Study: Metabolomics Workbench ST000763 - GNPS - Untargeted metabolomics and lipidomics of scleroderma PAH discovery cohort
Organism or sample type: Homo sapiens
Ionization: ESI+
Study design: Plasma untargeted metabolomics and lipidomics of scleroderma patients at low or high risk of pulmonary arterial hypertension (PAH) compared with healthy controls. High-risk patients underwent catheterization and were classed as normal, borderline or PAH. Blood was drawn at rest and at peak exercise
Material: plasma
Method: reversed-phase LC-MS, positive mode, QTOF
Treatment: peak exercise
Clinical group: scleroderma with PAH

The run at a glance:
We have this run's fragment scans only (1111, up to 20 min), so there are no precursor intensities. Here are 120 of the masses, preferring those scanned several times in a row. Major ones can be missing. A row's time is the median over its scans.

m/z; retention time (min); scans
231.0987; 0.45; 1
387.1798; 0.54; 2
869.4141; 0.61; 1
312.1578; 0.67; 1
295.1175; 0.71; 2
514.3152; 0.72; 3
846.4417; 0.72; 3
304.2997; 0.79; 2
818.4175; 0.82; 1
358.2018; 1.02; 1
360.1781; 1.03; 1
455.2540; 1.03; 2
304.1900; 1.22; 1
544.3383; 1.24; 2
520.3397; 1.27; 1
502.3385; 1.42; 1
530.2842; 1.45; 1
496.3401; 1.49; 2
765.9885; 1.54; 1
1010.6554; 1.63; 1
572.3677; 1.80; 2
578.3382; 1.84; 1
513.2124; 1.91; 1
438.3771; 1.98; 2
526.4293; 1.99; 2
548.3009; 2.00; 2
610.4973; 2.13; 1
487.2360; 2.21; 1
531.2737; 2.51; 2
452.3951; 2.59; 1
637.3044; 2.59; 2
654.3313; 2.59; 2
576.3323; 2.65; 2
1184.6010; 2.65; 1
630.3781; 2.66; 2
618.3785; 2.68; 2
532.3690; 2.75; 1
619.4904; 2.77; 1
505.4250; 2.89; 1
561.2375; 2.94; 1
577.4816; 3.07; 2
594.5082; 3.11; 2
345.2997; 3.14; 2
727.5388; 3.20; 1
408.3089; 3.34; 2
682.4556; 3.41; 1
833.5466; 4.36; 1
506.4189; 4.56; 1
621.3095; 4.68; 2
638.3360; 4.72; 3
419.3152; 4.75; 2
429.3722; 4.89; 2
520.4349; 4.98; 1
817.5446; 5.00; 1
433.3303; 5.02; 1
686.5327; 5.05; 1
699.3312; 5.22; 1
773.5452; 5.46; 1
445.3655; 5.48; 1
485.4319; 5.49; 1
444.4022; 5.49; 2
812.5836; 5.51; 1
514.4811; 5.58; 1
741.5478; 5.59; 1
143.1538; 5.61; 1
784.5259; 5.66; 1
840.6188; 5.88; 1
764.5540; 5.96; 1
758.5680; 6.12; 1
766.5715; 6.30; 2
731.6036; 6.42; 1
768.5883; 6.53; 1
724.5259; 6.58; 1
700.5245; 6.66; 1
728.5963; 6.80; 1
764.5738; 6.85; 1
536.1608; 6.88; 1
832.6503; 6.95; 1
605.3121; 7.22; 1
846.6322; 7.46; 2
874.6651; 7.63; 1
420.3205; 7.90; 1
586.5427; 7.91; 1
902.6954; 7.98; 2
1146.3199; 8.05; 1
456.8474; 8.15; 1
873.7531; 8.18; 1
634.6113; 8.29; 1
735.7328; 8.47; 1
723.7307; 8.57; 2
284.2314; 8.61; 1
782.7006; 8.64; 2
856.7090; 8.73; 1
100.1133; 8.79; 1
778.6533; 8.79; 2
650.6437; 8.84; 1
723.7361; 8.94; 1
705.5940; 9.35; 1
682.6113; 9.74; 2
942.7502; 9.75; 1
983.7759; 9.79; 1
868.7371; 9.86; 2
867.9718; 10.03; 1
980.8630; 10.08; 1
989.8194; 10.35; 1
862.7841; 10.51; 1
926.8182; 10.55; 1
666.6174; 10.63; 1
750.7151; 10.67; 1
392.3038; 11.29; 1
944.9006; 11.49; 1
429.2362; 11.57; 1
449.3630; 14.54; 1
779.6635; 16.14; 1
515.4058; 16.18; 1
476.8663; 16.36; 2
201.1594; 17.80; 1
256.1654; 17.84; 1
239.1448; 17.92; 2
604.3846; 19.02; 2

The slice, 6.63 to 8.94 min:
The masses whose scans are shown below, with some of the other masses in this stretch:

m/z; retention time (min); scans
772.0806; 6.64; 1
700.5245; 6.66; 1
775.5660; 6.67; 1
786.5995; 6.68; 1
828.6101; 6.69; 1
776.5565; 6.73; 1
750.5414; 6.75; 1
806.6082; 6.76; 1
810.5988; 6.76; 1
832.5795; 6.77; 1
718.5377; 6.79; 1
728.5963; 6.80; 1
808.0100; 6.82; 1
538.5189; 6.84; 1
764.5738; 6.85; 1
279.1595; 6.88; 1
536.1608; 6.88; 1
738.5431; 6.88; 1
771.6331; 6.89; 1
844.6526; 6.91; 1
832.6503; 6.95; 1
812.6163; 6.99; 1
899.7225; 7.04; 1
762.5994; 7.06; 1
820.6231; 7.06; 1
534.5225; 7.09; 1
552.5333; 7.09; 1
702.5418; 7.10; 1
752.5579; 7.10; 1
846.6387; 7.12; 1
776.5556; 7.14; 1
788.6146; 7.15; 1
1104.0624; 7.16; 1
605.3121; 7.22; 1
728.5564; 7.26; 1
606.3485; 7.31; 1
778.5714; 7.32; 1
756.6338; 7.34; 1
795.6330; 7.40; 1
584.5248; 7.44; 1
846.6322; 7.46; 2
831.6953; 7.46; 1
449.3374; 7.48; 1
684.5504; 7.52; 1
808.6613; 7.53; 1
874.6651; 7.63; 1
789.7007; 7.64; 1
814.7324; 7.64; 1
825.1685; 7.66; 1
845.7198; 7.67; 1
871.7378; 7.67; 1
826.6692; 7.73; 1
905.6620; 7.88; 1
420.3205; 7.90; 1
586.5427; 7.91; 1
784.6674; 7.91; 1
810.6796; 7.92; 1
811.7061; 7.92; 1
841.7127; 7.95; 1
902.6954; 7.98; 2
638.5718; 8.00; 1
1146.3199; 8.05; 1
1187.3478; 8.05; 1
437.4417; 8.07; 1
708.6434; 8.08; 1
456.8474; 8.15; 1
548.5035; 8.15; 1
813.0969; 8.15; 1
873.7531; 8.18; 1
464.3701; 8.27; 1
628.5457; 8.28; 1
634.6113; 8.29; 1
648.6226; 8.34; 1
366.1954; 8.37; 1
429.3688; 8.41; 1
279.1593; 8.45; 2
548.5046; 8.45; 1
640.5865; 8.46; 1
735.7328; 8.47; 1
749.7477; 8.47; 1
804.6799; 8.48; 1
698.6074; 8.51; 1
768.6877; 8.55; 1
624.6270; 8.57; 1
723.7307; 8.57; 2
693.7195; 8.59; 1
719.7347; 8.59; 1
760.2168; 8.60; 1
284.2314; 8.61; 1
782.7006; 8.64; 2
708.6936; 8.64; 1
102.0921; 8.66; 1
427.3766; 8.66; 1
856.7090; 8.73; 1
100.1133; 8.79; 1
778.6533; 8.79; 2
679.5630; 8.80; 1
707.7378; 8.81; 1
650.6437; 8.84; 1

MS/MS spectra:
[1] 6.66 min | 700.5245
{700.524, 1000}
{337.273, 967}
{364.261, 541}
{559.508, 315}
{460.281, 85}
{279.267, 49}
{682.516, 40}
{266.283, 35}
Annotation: Tentatively the lipid PE O-34:3 (C39H74NO7P, [M+H]+).
Peak assignments:
  m/z 279.267 C19H35O+
  m/z 337.273 C21H37O3+
  m/z 460.281 C23H43NO6P+
  m/z 559.508 C37H67O3+
  m/z 682.516 C39H73NO6P+
  m/z 700.524 C39H75NO7P+ precursor

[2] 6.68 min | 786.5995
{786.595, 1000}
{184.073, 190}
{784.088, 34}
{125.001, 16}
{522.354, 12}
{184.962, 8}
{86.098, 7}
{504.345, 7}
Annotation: phosphatidylcholine; PC 36:2; C44H84NO8P; [M+H]+.
Peak assignments:
  m/z 125.001 C2H6O4P+
  m/z 184.073 C5H15NO4P+
  m/z 522.354 C26H53NO7P+
  m/z 786.595 C44H85NO8P+ precursor

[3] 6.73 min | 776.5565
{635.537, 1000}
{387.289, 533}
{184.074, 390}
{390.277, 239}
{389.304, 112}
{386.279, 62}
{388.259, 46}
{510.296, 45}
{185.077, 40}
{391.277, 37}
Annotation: Composition C45H79NO7P+; not identified further. Class: Glycerophospholipids.
Peak assignments:
  m/z 184.074 C5H15NO4P+
  m/z 386.279 C21H41NO3P+
  m/z 387.289 C25H39O3+
  m/z 388.259 C20H39NO4P+
  m/z 389.304 C25H41O3+
  m/z 510.296 C27H45NO6P+

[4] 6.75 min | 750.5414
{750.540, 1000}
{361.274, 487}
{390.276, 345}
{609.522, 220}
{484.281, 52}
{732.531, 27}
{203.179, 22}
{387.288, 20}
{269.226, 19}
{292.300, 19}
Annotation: Likely formula C43H76NO7P ([M+H]+, ion C43H77NO7P+). Class: Glycerophospholipids.
Peak assignments:
  m/z 203.179 C15H23+
  m/z 361.274 C23H37O3+
  m/z 387.288 C25H39O3+
  m/z 390.276 C20H41NO4P+
  m/z 484.281 C25H43NO6P+
  m/z 732.531 C43H75NO6P+
  m/z 750.540 C43H77NO7P+ precursor

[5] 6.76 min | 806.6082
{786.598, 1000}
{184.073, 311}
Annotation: Tentative composition C47H85NO7P+. This scan alone may not settle the call.

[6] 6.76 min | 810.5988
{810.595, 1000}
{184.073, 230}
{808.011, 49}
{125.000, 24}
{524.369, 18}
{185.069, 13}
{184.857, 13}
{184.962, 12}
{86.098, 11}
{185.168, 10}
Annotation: phosphatidylcholine; PC 38:4; C46H84NO8P; [M+H]+.
Peak assignments:
  m/z 125.000 C2H6O4P+
  m/z 184.073 C5H15NO4P+
  m/z 524.369 C26H55NO7P+
  m/z 810.595 C46H85NO8P+ precursor

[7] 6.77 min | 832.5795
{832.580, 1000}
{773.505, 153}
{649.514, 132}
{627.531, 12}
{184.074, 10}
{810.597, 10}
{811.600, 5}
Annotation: Appears at about the same time as scan 6, and the two masses fit one molecule, C46H84NO8P, as [M+H]+ there and [M+Na]+ here. So this ion is probably C46H84NNaO8P+.
Peak assignments:
  m/z 773.505 C43H75NaO8P+
  m/z 832.580 C46H84NNaO8P+ precursor

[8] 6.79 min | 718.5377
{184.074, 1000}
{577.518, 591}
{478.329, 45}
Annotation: Composition C39H77NO8P+; not identified further. Class: Glycerophospholipids.
Peak assignments:
  m/z 184.074 C5H15NO4P+
  m/z 478.329 C24H49NO6P+
  m/z 577.518 C37H69O4+

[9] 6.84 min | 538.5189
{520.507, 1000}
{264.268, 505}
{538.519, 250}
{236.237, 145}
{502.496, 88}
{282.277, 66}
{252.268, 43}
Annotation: The fragments point to ceramide: Cer 18:1;O2/16:0, C34H67NO3, [M+H]+. Double-bond positions are not determined.
Peak assignments:
  m/z 236.237 C16H30N+
  m/z 252.268 C17H34N+
  m/z 264.268 C18H34N+
  m/z 282.277 C18H36NO+
  m/z 502.496 C34H64NO+
  m/z 520.507 C34H66NO2+
  m/z 538.519 C34H68NO3+ precursor

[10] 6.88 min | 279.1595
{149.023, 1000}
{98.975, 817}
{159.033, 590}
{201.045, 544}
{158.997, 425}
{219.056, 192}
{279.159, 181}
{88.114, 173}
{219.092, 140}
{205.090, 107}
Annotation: Likely calcium adduct ion: CaC10H27N2O4+.

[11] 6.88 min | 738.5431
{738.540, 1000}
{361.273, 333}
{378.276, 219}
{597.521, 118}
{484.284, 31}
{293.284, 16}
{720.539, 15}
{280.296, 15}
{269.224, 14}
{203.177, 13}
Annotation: Likely formula C42H76NO7P ([M+H]+, ion C42H77NO7P+). Class: Glycerophospholipids.
Peak assignments:
  m/z 293.284 C20H37O+
  m/z 361.273 C23H37O3+
  m/z 484.284 C25H43NO6P+
  m/z 597.521 C40H69O3+
  m/z 738.540 C42H77NO7P+ precursor

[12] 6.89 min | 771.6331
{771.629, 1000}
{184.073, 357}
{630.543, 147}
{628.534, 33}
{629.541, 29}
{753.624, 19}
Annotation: Level 3: SM 39:2;O2 | C44H87N2O6P | [M+H]+. Only the total of carbons and double bonds is known.
Peak assignments:
  m/z 184.073 C5H15NO4P+
  m/z 753.624 C44H86N2O5P+
  m/z 771.629 C44H88N2O6P+ precursor

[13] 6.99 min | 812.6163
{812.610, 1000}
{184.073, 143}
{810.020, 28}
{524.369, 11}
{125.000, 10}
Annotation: Likely formula C46H86NO8P ([M+H]+, ion C46H87NO8P+). Class: Glycerophospholipids.
Peak assignments:
  m/z 125.000 C2H6O4P+
  m/z 184.073 C5H15NO4P+
  m/z 524.369 C26H55NO7P+
  m/z 812.610 C46H87NO8P+ precursor

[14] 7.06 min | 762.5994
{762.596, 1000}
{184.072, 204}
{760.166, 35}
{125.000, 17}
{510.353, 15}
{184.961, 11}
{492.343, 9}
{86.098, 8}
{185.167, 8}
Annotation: [M+H]+ of PC 34:0, C42H84NO8P (rule-based lipid annotation). Sum composition; the individual chains are not resolved.
Peak assignments:
  m/z 86.098 C5H12N+
  m/z 125.000 C2H6O4P+
  m/z 184.072 C5H15NO4P+
  m/z 492.343 C25H51NO6P+
  m/z 510.353 C25H53NO7P+
  m/z 762.596 C42H85NO8P+ precursor

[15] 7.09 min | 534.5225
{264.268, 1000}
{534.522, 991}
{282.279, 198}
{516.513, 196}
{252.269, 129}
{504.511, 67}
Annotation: Composition C35H68NO2+; not identified further. Class: Sphingolipids.
Peak assignments:
  m/z 252.269 C17H34N+
  m/z 264.268 C18H34N+
  m/z 282.279 C18H36NO+
  m/z 504.511 C34H66NO+
  m/z 516.513 C35H66NO+
  m/z 534.522 C35H68NO2+ precursor

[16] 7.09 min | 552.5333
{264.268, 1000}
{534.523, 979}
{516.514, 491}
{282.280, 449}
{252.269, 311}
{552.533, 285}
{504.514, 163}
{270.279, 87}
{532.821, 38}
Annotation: The fragments point to ceramide: Cer 18:1;O2/17:0, C35H69NO3, [M+H]+. Double-bond positions are not determined.
Peak assignments:
  m/z 252.269 C17H34N+
  m/z 264.268 C18H34N+
  m/z 270.279 C17H36NO+
  m/z 282.280 C18H36NO+
  m/z 504.514 C34H66NO+
  m/z 516.514 C35H66NO+
  m/z 534.523 C35H68NO2+
  m/z 552.533 C35H70NO3+ precursor

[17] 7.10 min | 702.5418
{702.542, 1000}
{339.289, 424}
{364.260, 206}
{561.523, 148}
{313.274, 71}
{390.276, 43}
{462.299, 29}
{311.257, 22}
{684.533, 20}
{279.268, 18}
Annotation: Likely formula C39H76NO7P ([M+H]+, ion C39H77NO7P+). Class: Glycerophospholipids.
Peak assignments:
  m/z 279.268 C19H35O+
  m/z 311.257 C19H35O3+
  m/z 313.274 C19H37O3+
  m/z 339.289 C21H39O3+
  m/z 364.260 C18H39NO4P+
  m/z 390.276 C20H41NO4P+
  m/z 462.299 C23H45NO6P+
  m/z 561.523 C37H69O3+
  m/z 684.533 C39H75NO6P+
  m/z 702.542 C39H77NO7P+ precursor

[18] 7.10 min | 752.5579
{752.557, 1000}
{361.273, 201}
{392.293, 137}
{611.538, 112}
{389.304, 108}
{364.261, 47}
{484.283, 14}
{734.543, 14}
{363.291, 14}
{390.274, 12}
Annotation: [M+H]+ of PE O-38:5, C43H78NO7P.
Peak assignments:
  m/z 361.273 C23H37O3+
  m/z 363.291 C23H39O3+
  m/z 364.261 C18H39NO4P+
  m/z 389.304 C25H41O3+
  m/z 390.274 C20H41NO4P+
  m/z 484.283 C25H43NO6P+
  m/z 611.538 C41H71O3+
  m/z 752.557 C43H79NO7P+ precursor

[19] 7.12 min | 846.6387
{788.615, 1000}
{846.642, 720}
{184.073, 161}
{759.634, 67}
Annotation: Tentative composition C50H89NO7P+. This scan alone may not settle the call.

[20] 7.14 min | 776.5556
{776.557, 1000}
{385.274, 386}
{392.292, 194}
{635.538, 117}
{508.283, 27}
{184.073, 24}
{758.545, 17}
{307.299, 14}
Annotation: Composition C45H79NO7P+; not identified further. Class: Glycerophospholipids.
Peak assignments:
  m/z 184.073 C5H15NO4P+
  m/z 508.283 C27H43NO6P+
  m/z 758.545 C45H77NO6P+
  m/z 776.557 C45H79NO7P+ precursor

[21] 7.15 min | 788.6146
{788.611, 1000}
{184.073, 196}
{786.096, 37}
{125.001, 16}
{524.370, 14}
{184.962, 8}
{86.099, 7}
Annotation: Level 3: PC 36:1 | C44H86NO8P | [M+H]+.
Peak assignments:
  m/z 125.001 C2H6O4P+
  m/z 184.073 C5H15NO4P+
  m/z 524.370 C26H55NO7P+
  m/z 788.611 C44H87NO8P+ precursor

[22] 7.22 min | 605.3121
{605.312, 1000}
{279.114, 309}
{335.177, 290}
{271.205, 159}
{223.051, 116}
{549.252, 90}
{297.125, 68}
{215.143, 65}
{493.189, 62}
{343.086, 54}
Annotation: Level 3: C33H50O6P2 | [M+H]+ | Bis (2,4-di-tert-butylphenyl) pentaerythritol diphosphite or isomer | CC(C)(C)c1ccc(OP2OCC3(CO2)COP(Oc2ccc(C(C)(C)C)cc2C(C)(C)C)OC3)c(C(C)(C)C)c1.
Peak assignments:
  m/z 215.143 C15H19O+
  m/z 223.051 C11H12O3P+
  m/z 271.205 C19H27O+
  m/z 605.312 C33H51O6P2+ precursor

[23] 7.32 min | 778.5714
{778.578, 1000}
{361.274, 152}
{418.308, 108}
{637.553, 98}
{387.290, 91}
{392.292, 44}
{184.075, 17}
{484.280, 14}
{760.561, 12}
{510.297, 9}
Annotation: Composition C45H81NO7P+; not identified further. Class: Glycerophospholipids.
Peak assignments:
  m/z 361.274 C23H37O3+
  m/z 387.290 C25H39O3+
  m/z 484.280 C25H43NO6P+
  m/z 510.297 C27H45NO6P+
  m/z 760.561 C45H79NO6P+
  m/z 778.578 C45H81NO7P+ precursor

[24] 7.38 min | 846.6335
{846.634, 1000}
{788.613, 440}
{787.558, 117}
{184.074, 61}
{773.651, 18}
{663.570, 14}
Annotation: Likely formula C48H90NO7P ([M+Na]+, ion C48H90NNaO7P+). Class: Glycerophospholipids.
Peak assignments:
  m/z 787.558 C45H81NaO7P+
  m/z 788.613 C48H85O6P+•
  m/z 846.634 C48H90NNaO7P+ precursor

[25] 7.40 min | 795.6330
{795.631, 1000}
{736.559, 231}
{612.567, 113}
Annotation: Likely formula C44H89N2O6P ([M+Na]+, ion C44H89N2NaO6P+). Class: Sphingolipids.
Peak assignments:
  m/z 736.559 C41H80NNaO6P+
  m/z 795.631 C44H89N2NaO6P+ precursor

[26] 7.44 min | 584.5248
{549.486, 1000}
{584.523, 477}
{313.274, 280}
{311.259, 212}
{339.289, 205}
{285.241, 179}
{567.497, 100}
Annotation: DG 32:1, C35H66O5, [M+NH4]+; diacylglycerol by its class-specific fragments. Sum composition; the individual chains are not resolved.
Peak assignments:
  m/z 285.241 C17H33O3+
  m/z 311.259 C19H35O3+
  m/z 313.274 C19H37O3+
  m/z 339.289 C21H39O3+
  m/z 549.486 C35H65O4+
  m/z 567.497 C35H67O5+
  m/z 584.523 C35H70NO5+ precursor

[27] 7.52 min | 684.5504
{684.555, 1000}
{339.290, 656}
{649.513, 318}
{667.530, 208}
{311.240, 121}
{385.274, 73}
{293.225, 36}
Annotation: Likely formula C43H70O5 ([M+NH4]+, ion C43H74NO5+). Class: Glycerolipids.
Peak assignments:
  m/z 293.225 C22H29+
  m/z 339.290 C21H39O3+
  m/z 385.274 C25H37O3+
  m/z 667.530 C43H71O5+
  m/z 684.555 C43H74NO5+ precursor

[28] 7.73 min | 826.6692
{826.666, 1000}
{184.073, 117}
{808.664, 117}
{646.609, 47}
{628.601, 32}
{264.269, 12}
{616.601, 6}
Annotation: Lipid: PC O-40:3 (C48H92NO7P, [M+H]+).
Peak assignments:
  m/z 184.073 C5H15NO4P+
  m/z 264.269 C18H34N+
  m/z 616.601 C41H78NO2+
  m/z 628.601 C42H78NO2+
  m/z 808.664 C48H91NO6P+
  m/z 826.666 C48H93NO7P+ precursor

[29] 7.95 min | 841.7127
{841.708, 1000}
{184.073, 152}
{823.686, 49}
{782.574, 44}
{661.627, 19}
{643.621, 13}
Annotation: sphingomyelin; SM 44:2;O2; C49H97N2O6P; [M+H]+. Sum composition; the individual chains are not resolved.
Peak assignments:
  m/z 184.073 C5H15NO4P+
  m/z 823.686 C49H94NO6P+•
  m/z 841.708 C49H98N2O6P+ precursor

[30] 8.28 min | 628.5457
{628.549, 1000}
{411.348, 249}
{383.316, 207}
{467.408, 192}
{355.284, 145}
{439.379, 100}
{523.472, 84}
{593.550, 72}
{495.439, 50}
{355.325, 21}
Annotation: Tentative composition C37H74NO6+.
Peak assignments:
  m/z 355.284 C21H39O4+
  m/z 383.316 C23H43O4+
  m/z 411.348 C25H47O4+
  m/z 439.379 C27H51O4+
  m/z 467.408 C29H55O4+
  m/z 495.439 C31H59O4+
  m/z 523.472 C33H63O4+
  m/z 628.549 C37H74NO6+ precursor

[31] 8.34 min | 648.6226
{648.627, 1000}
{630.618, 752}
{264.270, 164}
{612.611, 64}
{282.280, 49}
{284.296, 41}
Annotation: Tentatively the lipid Cer 42:2;O2 (C42H81NO3, [M+H]+).
Peak assignments:
  m/z 264.270 C18H34N+
  m/z 282.280 C18H36NO+
  m/z 284.296 C18H38NO+
  m/z 612.611 C42H78NO+
  m/z 630.618 C42H80NO2+
  m/z 648.627 C42H82NO3+ precursor

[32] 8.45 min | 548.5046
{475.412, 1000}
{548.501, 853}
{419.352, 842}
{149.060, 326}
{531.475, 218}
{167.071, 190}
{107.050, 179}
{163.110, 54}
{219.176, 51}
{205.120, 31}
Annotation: [M+NH4]+ of C35H62O3; probably Irganox 1076, CCCCCCCCCCCCCCCCCCOC(=O)CCc1cc(C(C)(C)C)c(O)c(C(C)(C)C)c1 or a near isomer. Class: Fatty Acyls.
Structure candidates for C35H62O3 [M+NH4]+, most likely first:
  0.39 Irganox 1076, CCCCCCCCCCCCCCCCCCOC(=O)CCc1cc(C(C)(C)C)c(O)c(C(C)(C)C)c1
  0.03 octadecyl 3-(2,3-ditert-butyl-4-hydroxyphenyl)propanoate, CCCCCCCCCCCCCCCCCCOC(=O)CCc1ccc(O)c(C(C)(C)C)c1C(C)(C)C
  0.58 not listed
Peak assignments:
  m/z 107.050 C7H7O+
  m/z 149.060 C9H9O2+
  m/z 167.071 C9H11O3+
  m/z 419.352 C27H47O3+
  m/z 475.412 C31H55O3+
  m/z 531.475 C35H63O3+
  m/z 548.501 C35H66NO3+ precursor

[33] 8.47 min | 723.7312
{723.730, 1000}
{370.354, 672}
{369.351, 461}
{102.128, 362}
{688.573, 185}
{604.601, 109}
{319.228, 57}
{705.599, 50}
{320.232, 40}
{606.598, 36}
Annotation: Small ions: 102.128 C6H16N+. Candidate ion formulas, none certain: C46H95N2O3+, score 0.35.

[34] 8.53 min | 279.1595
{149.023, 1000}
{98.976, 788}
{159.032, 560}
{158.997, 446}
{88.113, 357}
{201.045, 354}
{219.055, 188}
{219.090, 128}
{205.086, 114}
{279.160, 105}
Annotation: Likely calcium adduct ion: CaC10H27N2O4+.

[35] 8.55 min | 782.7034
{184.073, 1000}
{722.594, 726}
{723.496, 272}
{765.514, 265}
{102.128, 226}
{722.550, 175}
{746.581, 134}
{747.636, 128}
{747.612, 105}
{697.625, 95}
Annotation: Small ions: 102.128 C6H16N+.

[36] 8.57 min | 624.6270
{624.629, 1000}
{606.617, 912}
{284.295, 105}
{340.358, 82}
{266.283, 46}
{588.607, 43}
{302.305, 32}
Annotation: [M+H]+ of Cer 40:0;O2, C40H81NO3.
Peak assignments:
  m/z 266.283 C18H36N+
  m/z 284.295 C18H38NO+
  m/z 340.358 C22H46NO+
  m/z 588.607 C40H78NO+
  m/z 606.617 C40H80NO2+
  m/z 624.629 C40H82NO3+ precursor

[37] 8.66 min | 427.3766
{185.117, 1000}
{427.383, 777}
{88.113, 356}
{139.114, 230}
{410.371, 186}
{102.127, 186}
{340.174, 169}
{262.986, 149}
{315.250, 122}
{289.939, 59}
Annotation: Small ions: 102.127 C6H16N+, 88.113 C5H14N+.

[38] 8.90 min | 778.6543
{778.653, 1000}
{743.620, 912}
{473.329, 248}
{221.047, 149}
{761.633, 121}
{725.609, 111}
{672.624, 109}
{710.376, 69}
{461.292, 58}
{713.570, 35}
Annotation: Neutral losses: NH3 to 761.633, H2O + NH3 to 743.620.

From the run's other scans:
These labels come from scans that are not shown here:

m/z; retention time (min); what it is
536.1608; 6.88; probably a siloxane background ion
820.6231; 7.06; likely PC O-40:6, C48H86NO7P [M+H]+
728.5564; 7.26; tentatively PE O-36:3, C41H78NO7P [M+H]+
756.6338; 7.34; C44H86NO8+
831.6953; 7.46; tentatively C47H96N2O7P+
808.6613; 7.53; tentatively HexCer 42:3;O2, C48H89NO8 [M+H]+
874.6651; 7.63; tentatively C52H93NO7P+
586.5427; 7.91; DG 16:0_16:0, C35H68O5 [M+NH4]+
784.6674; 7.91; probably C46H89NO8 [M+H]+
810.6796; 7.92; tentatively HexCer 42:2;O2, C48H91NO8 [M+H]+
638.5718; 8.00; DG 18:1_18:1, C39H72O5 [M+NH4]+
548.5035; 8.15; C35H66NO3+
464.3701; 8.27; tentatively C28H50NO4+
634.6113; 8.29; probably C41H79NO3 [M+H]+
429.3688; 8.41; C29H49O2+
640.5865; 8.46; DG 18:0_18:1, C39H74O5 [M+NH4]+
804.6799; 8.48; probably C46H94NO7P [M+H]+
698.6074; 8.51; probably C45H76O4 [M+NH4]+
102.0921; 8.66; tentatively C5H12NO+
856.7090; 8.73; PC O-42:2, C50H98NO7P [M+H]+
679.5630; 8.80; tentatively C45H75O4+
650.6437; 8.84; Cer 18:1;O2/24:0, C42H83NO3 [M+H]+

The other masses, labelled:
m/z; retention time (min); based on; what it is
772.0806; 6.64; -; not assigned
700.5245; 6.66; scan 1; tentatively PE O-34:3, C39H74NO7P [M+H]+
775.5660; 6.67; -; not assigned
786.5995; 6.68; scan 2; PC 36:2, C44H84NO8P [M+H]+
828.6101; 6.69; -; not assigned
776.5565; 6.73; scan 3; C45H79NO7P+
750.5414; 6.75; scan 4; probably C43H76NO7P [M+H]+
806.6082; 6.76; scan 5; tentatively C47H85NO7P+
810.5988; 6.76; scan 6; PC 38:4, C46H84NO8P [M+H]+
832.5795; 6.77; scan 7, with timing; probably [M+Na]+ of the molecule that gives 810.5988 (PC 38:4)
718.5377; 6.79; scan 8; C39H77NO8P+
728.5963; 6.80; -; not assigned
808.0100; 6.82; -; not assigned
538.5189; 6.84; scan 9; Cer 18:1;O2/16:0, C34H67NO3 [M+H]+
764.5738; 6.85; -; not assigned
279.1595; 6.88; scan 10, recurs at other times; probably a calcium adduct ion (perhaps background, or a peak's tail)
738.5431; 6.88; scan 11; probably C42H76NO7P [M+H]+
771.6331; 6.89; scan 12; SM 39:2;O2, C44H87N2O6P [M+H]+
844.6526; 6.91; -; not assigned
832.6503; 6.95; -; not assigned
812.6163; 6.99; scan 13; probably C46H86NO8P [M+H]+
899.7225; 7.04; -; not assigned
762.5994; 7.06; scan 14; PC 34:0, C42H84NO8P [M+H]+
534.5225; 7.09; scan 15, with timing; probably [M+H-H2O]+ of the molecule that gives 552.5333 (Cer 18:1;O2/17:0)
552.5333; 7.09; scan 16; Cer 18:1;O2/17:0, C35H69NO3 [M+H]+
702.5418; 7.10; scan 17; probably C39H76NO7P [M+H]+
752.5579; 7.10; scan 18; PE O-38:5, C43H78NO7P [M+H]+
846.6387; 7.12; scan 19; tentatively C50H89NO7P+
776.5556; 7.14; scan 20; C45H79NO7P+
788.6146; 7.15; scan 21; PC 36:1, C44H86NO8P [M+H]+
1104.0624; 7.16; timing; probably [2M+H]+ of the molecule that gives 552.5333 (Cer 18:1;O2/17:0)
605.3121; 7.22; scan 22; tentatively Bis (2,4-di-tert-butylphenyl) pentaerythritol diphosphite or an isomer, C33H50O6P2 [M+H]+, usually a lab contaminant
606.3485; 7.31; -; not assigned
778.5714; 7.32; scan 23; C45H81NO7P+
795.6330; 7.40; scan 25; probably C44H89N2O6P [M+Na]+
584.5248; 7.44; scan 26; DG 32:1, C35H66O5 [M+NH4]+
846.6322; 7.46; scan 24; probably C48H90NO7P [M+Na]+
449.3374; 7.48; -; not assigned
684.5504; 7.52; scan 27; probably C43H70O5 [M+NH4]+
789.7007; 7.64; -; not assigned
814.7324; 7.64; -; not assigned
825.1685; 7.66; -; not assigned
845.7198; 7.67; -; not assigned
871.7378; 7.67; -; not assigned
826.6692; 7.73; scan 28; PC O-40:3, C48H92NO7P [M+H]+
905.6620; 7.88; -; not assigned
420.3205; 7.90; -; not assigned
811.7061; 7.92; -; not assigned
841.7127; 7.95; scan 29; SM 44:2;O2, C49H97N2O6P [M+H]+
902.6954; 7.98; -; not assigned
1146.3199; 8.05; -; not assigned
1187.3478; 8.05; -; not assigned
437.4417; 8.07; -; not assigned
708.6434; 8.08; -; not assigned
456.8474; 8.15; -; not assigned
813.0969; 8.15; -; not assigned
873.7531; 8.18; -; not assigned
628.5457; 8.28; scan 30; tentatively C37H74NO6+
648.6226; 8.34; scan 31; tentatively Cer 42:2;O2, C42H81NO3 [M+H]+
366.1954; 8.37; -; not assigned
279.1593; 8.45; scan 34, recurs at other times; probably a calcium adduct ion (perhaps background, or a peak's tail)
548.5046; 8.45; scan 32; likely Irganox 1076 or an isomer, C35H62O3 [M+NH4]+, usually a lab contaminant
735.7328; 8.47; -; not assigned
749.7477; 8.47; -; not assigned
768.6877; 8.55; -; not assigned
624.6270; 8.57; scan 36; Cer 40:0;O2, C40H81NO3 [M+H]+
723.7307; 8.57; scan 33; not assigned
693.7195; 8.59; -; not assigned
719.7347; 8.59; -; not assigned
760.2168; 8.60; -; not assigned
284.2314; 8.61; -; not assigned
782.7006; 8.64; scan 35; not assigned
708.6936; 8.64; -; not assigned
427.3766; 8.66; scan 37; not assigned
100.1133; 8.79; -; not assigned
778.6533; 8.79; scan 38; not assigned
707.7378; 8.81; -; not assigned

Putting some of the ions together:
- At 6.76 min, 2 masses probably come from one molecule, PC 38:4 (C46H84NO8P): 810.5988 [M+H]+ and 832.5795 [M+Na]+.
- At 7.09 min, 3 masses probably come from one molecule, Cer 18:1;O2/17:0 (C35H69NO3): 552.5333 [M+H]+, 534.5225 [M+H-H2O]+ and 1104.0624 [2M+H]+.